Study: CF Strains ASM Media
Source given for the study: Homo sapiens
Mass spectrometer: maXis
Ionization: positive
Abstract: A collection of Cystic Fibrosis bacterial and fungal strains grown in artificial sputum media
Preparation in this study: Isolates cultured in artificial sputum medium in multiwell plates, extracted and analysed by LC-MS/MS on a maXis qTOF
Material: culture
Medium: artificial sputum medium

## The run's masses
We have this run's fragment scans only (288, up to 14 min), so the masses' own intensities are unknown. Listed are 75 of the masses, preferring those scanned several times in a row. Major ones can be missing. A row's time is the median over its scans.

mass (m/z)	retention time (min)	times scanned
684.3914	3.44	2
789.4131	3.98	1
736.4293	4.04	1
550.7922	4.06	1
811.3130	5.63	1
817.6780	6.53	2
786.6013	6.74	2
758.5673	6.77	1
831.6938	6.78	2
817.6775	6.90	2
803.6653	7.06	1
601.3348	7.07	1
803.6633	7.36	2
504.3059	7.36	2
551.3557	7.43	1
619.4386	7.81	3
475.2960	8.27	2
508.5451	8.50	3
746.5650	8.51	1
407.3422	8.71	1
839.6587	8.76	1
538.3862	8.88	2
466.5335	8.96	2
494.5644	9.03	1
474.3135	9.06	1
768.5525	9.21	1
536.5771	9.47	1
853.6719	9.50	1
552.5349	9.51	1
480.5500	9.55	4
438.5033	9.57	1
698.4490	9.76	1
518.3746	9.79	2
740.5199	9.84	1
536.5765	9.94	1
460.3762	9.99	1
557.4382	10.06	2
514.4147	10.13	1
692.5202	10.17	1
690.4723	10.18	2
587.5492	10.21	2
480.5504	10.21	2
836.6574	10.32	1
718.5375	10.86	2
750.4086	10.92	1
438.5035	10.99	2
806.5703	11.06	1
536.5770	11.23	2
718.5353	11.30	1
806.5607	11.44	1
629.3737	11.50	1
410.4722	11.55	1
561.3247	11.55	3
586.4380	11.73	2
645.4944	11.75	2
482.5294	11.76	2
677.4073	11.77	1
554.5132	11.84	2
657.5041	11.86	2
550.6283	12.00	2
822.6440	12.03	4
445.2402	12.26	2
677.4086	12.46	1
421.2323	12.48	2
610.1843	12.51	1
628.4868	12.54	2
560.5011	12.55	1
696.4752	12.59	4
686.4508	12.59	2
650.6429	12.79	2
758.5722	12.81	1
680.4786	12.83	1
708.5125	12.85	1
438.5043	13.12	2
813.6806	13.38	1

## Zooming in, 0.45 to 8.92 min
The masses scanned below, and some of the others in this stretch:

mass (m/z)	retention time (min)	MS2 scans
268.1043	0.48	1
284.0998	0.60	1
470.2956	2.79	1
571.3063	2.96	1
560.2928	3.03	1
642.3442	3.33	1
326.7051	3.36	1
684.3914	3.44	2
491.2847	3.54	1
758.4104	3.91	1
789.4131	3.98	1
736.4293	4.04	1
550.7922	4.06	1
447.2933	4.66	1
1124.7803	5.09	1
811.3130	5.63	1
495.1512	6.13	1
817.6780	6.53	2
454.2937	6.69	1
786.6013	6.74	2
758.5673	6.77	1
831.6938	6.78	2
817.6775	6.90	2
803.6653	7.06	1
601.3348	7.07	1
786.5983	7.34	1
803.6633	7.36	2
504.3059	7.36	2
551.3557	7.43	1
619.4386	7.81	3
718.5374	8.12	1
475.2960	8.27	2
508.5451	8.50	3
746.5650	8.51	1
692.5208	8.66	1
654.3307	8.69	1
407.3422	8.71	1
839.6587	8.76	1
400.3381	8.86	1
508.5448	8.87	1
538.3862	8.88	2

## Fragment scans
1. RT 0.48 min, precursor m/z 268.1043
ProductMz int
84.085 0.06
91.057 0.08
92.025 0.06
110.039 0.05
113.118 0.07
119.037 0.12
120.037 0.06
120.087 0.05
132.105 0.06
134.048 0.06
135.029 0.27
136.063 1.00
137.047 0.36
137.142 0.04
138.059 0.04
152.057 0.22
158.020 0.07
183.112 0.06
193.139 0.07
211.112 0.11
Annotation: [M+H]+ of C10H13N5O4, probably Adenosine, Nc1ncnc2c1ncn2C1OC(CO)C(O)C1O.
Peak formulas, by exact mass:
  m/z 135.029 C5H3N4O+
  m/z 136.063 C5H6N5+ protonated adenine
  m/z 137.047 C5H5N4O+
  m/z 152.057 C5H6N5O+
  m/z 158.020 C4H4N3O4+
Candidates for C10H13N5O4 [M+H]+, with the chance of each:
  Adenosine, Nc1ncnc2c1ncn2C1OC(CO)C(O)C1O 0.79
  none of these 0.21

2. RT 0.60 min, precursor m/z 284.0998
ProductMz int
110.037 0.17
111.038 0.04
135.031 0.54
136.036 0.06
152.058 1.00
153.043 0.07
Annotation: Likely formula C10H13N5O5 ([M+H]+, ion C10H14N5O5+).
Candidates for C10H13N5O5 [M+H]+, with the chance of each:
  Guanosine, Nc1nc2c(ncn2C2OC(CO)C(O)C2O)c(=O)[nH]1 0.42
  none of these 0.58

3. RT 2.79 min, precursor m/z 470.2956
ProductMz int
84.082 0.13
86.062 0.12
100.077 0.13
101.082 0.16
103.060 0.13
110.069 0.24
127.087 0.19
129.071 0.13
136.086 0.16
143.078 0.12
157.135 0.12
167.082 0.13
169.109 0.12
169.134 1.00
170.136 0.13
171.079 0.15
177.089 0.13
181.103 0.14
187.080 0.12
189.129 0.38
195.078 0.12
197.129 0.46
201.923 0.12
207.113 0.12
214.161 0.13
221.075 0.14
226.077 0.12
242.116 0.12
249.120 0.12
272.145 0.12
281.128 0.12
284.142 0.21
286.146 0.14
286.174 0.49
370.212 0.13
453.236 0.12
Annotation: Small ions: 157.135 C8H17N2O+, 129.071 C10H9+, 84.082 C5H10N+. Formula: undetermined. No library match.

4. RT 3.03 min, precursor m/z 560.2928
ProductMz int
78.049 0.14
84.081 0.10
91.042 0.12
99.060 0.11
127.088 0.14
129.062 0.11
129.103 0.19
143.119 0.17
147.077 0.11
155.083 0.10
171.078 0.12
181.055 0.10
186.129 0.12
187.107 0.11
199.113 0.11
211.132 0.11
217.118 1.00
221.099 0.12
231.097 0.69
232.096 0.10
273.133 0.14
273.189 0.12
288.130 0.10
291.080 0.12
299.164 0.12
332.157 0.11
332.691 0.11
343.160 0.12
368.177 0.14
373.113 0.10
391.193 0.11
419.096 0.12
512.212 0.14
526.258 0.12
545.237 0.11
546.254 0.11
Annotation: Small ions: 143.119 C7H15N2O+, 84.081 C5H10N+. Formula: undetermined. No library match.

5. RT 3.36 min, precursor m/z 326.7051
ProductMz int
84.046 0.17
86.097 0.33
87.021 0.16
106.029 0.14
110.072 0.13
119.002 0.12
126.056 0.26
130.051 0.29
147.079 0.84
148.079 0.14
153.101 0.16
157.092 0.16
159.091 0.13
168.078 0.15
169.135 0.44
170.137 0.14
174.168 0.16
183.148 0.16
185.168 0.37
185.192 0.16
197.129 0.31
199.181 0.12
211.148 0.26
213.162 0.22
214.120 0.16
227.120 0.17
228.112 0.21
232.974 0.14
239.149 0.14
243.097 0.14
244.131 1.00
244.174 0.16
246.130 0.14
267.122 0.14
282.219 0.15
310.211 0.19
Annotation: Small ions: 126.056 C6H8NO2+, 86.097 C5H12N+, 84.046 C4H6NO+. Formula: undetermined. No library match.

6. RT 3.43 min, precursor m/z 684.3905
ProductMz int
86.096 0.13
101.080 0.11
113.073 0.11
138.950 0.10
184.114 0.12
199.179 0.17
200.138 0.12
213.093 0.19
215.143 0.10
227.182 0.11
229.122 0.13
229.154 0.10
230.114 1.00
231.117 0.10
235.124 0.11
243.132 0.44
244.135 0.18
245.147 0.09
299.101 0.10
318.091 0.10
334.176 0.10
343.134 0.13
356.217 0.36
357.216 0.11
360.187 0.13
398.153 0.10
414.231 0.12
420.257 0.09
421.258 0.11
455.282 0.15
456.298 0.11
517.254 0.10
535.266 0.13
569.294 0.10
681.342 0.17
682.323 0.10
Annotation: Likely formula C31H53N7O10 ([M+H]+, ion C31H54N7O10+). This scan alone may not settle the call.
Peak formulas, by exact mass:
  m/z 86.096 C5H12N+
  m/z 200.138 C9H18N3O2+
  m/z 215.143 C15H19O+
  m/z 229.122 C15H17O2+
  m/z 229.154 C11H21N2O3+
  m/z 235.124 C16H15N2+
  m/z 517.254 C22H37N4O10+
  m/z 535.266 C27H39N2O9+

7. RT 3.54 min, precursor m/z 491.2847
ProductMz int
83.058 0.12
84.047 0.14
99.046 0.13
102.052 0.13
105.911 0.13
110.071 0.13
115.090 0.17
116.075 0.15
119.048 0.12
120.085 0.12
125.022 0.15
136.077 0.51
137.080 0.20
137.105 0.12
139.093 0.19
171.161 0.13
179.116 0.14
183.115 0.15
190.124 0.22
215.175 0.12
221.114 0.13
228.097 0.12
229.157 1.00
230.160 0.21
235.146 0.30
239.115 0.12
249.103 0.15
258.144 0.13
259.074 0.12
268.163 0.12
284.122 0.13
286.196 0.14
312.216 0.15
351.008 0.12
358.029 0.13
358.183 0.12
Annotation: Tentative composition C25H39N4O6+.
Peak formulas, by exact mass:
  m/z 110.071 C5H8N3+
  m/z 136.077 C8H10NO+
  m/z 171.161 C8H19N4+
  m/z 190.124 C12H16NO+
  m/z 215.175 C11H23N2O2+
  m/z 221.114 C8H17N2O5+
  m/z 228.097 C9H14N3O4+
  m/z 235.146 C13H19N2O2+
  m/z 249.103 C16H13N2O+
  m/z 258.144 C11H20N3O4+
  m/z 284.122 C12H18N3O5+
  m/z 312.216 C17H30NO4+
  m/z 358.183 C24H24NO2+
Candidates for C25H38N4O6 [M+H]+, with the chance of each:
  tyrosyl-l-valyl-l-prolyl-l-leucine, CC(C)CC(NC(=O)C1CCCN1C(=O)C(NC(=O)C(N)Cc1ccc(O)cc1)C(C)C)C(=O)O 0.29
  none of these 0.71

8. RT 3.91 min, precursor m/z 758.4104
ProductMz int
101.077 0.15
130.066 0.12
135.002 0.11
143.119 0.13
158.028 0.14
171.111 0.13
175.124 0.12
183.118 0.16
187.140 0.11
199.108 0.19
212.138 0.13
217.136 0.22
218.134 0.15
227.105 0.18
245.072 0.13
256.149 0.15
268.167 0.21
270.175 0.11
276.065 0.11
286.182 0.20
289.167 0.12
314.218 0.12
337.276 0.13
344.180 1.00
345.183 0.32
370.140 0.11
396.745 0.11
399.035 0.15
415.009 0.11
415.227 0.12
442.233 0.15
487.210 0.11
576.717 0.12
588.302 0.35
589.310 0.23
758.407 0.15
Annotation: Likely formula C37H55N7O10 ([M+H]+, ion C37H56N7O10+). This scan alone may not settle the call.
Peak formulas, by exact mass:
  m/z 130.066 C9H8N+
  m/z 143.119 C7H15N2O+
  m/z 175.124 C11H15N2+
  m/z 183.118 C14H15+
  m/z 199.108 C9H15N2O3+
  m/z 212.138 C10H18N3O2+
  m/z 314.218 C14H28N5O3+
  m/z 337.276 C21H37O3+
  m/z 487.210 C25H31N2O8+
  m/z 589.310 C31H45N2O9+
  m/z 758.407 C37H56N7O10+ (precursor)
Candidates for C37H55N7O10 [M+H]+, with the chance of each:
  CC(NC(=O)C(N)C(C)C)C(=O)N1CCCC1C(=O)NC(Cc1ccccc1)C(=O)N1CCCC1C(=O)NC(CCC(=O)O)C(=O)NC(C(=O)O)C(C)C (in silico) 0.16
  none of these 0.84

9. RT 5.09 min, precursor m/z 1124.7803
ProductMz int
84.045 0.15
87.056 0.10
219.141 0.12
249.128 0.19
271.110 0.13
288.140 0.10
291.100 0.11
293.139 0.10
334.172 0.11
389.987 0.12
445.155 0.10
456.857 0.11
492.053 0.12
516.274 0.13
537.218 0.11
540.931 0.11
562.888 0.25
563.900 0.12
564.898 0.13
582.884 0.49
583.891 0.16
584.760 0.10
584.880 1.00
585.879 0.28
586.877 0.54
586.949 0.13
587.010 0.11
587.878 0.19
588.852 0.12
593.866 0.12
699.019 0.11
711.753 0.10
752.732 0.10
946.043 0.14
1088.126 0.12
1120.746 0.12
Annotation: Small ions: 87.056 C3H7N2O+, 84.045 C4H6NO+. Formula: undetermined. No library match.

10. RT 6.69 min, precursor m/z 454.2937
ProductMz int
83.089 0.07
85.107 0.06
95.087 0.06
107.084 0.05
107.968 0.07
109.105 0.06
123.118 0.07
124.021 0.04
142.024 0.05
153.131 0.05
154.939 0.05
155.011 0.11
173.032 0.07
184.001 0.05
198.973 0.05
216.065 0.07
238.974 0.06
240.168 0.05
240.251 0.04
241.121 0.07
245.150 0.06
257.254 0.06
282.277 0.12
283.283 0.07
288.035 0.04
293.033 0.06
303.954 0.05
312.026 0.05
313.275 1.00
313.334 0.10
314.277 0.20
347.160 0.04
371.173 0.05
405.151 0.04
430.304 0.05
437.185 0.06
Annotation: Fragments are those of a lysophosphatidylethanolamine. Mass fits LPE 16:0, C21H44NO7P, as [M+H]+. Branching and the place of the chain on the backbone are not determined.
Peak formulas, by exact mass:
  m/z 95.087 C7H11+
  m/z 123.118 C9H15+
  m/z 155.011 C3H8O5P+
  m/z 184.001 C3H7NO6P+
  m/z 282.277 C18H36NO+
  m/z 313.275 C19H37O3+

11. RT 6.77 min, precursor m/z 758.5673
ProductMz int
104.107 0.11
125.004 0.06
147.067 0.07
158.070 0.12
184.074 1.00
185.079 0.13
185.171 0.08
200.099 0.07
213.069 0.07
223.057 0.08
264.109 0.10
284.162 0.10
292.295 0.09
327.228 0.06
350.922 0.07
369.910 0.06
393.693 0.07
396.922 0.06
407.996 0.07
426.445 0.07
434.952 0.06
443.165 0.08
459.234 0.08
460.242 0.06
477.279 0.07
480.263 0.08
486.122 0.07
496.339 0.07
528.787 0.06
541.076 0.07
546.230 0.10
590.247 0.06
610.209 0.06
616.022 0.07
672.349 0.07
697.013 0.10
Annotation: Fragments are those of a phosphatidylcholine. Mass fits PC 34:2, C42H80NO8P, as [M+H]+.
Peak formulas, by exact mass:
  m/z 104.107 C5H14NO+
  m/z 284.162 C11H27NO5P+
  m/z 327.228 C15H36O5P+
  m/z 460.242 C22H39NO7P+
  m/z 496.339 C24H51NO7P+

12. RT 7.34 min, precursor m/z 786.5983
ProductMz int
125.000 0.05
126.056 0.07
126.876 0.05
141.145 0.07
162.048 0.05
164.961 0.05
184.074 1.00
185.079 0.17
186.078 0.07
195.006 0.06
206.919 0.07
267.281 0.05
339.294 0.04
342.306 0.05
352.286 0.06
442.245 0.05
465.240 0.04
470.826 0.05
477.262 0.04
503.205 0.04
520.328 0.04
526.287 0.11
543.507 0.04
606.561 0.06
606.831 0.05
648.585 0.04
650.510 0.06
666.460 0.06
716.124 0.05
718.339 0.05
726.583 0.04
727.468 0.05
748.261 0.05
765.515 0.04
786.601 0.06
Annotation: Fragments are those of a phosphatidylcholine. Mass fits PC 36:2, C44H84NO8P, as [M+H]+.
Peak formulas, by exact mass:
  m/z 125.000 C2H6O4P+
  m/z 126.056 C6H8NO2+
  m/z 195.006 C5H8O6P+
  m/z 352.286 C21H38NO3+
  m/z 477.262 C23H42O8P+
  m/z 726.583 C42H81NO6P+ loss of C2H4O2
  m/z 786.601 C44H85NO8P+ (precursor)

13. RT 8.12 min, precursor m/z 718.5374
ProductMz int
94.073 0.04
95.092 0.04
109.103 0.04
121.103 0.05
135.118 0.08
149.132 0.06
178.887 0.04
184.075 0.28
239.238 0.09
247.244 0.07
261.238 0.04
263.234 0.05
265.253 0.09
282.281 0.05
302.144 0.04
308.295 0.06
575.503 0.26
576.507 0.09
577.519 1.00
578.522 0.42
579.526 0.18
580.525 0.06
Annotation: Ion formula C39H77NO8P+; adduct and structure open.
Peak formulas, by exact mass:
  m/z 135.118 C10H15+
  m/z 149.132 C11H17+
  m/z 239.238 C16H31O+
  m/z 265.253 C18H33O+
  m/z 282.281 C18H36NO+
  m/z 308.295 C20H38NO+
  m/z 575.503 C37H67O4+
  m/z 577.519 C37H69O4+

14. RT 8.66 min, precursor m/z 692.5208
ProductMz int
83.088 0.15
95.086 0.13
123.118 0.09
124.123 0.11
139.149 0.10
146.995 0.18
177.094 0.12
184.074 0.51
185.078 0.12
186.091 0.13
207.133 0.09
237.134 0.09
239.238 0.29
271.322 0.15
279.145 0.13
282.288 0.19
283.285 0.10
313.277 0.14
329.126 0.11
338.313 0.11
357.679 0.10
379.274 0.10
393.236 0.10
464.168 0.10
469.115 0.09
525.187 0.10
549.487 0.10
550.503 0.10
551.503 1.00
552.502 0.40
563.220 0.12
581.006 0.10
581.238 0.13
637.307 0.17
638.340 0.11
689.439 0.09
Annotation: Ion formula C37H75NO8P+; adduct and structure open. Class: Glycerophospholipids.
Peak formulas, by exact mass:
  m/z 95.086 C7H11+
  m/z 123.118 C9H15+
  m/z 139.149 C10H19+
  m/z 184.074 C5H15NO4P+
  m/z 186.091 C12H12NO+
  m/z 239.238 C16H31O+
  m/z 549.487 C35H65O4+
  m/z 551.503 C35H67O4+
  m/z 552.502 C34H66NO4+

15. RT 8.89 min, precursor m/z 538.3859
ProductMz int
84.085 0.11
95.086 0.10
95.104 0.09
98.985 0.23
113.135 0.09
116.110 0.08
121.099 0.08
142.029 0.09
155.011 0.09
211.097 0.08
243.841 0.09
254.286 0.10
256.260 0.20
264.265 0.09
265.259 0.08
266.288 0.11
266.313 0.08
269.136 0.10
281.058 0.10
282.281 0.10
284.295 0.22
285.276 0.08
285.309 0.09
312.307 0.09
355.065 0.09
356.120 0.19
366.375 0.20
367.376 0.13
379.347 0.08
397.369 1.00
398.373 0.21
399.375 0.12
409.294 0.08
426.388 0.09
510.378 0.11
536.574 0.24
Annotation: LPE 22:0, C27H56NO7P, [M+H]+; lysophosphatidylethanolamine by its class-specific fragments.
Peak formulas, by exact mass:
  m/z 95.086 C7H11+
  m/z 98.985 H4O4P+
  m/z 155.011 C3H8O5P+
  m/z 211.097 C11H15O4+
  m/z 254.286 C17H36N+
  m/z 282.281 C18H36NO+
  m/z 284.295 C18H38NO+
  m/z 366.375 C24H48NO+
  m/z 397.369 C25H49O3+

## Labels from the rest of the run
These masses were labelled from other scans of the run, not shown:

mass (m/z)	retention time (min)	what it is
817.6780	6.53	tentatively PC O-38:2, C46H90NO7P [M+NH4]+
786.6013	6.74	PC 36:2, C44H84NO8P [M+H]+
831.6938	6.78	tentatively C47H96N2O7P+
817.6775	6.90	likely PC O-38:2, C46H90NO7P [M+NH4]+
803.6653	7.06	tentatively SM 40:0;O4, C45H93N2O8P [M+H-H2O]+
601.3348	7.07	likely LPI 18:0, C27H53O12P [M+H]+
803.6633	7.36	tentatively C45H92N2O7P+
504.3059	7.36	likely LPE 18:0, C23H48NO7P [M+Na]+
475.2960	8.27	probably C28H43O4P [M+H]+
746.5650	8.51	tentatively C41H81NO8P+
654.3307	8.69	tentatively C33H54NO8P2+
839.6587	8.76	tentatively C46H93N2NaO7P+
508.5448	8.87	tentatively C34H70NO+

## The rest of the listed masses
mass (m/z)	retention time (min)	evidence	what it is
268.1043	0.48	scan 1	likely Adenosine, C10H13N5O4 [M+H]+
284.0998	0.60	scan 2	probably C10H13N5O5 [M+H]+
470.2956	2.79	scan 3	not assigned
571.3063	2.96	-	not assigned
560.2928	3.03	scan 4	not assigned
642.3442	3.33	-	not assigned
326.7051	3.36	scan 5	not assigned
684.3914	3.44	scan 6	probably C31H53N7O10 [M+H]+
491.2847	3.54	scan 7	tentatively C25H39N4O6+
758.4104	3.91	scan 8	probably C37H55N7O10 [M+H]+
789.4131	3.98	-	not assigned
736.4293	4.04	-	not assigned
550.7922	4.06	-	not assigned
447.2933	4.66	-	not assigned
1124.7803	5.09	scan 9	not assigned
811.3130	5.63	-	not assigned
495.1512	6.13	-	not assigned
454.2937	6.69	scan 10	LPE 16:0, C21H44NO7P [M+H]+
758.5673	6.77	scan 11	PC 34:2, C42H80NO8P [M+H]+
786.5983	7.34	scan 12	PC 36:2, C44H84NO8P [M+H]+
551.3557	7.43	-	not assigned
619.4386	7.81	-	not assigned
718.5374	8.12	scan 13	C39H77NO8P+
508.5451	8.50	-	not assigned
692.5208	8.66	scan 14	C37H75NO8P+
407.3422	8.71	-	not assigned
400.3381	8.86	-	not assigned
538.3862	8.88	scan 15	LPE 22:0, C27H56NO7P [M+H]+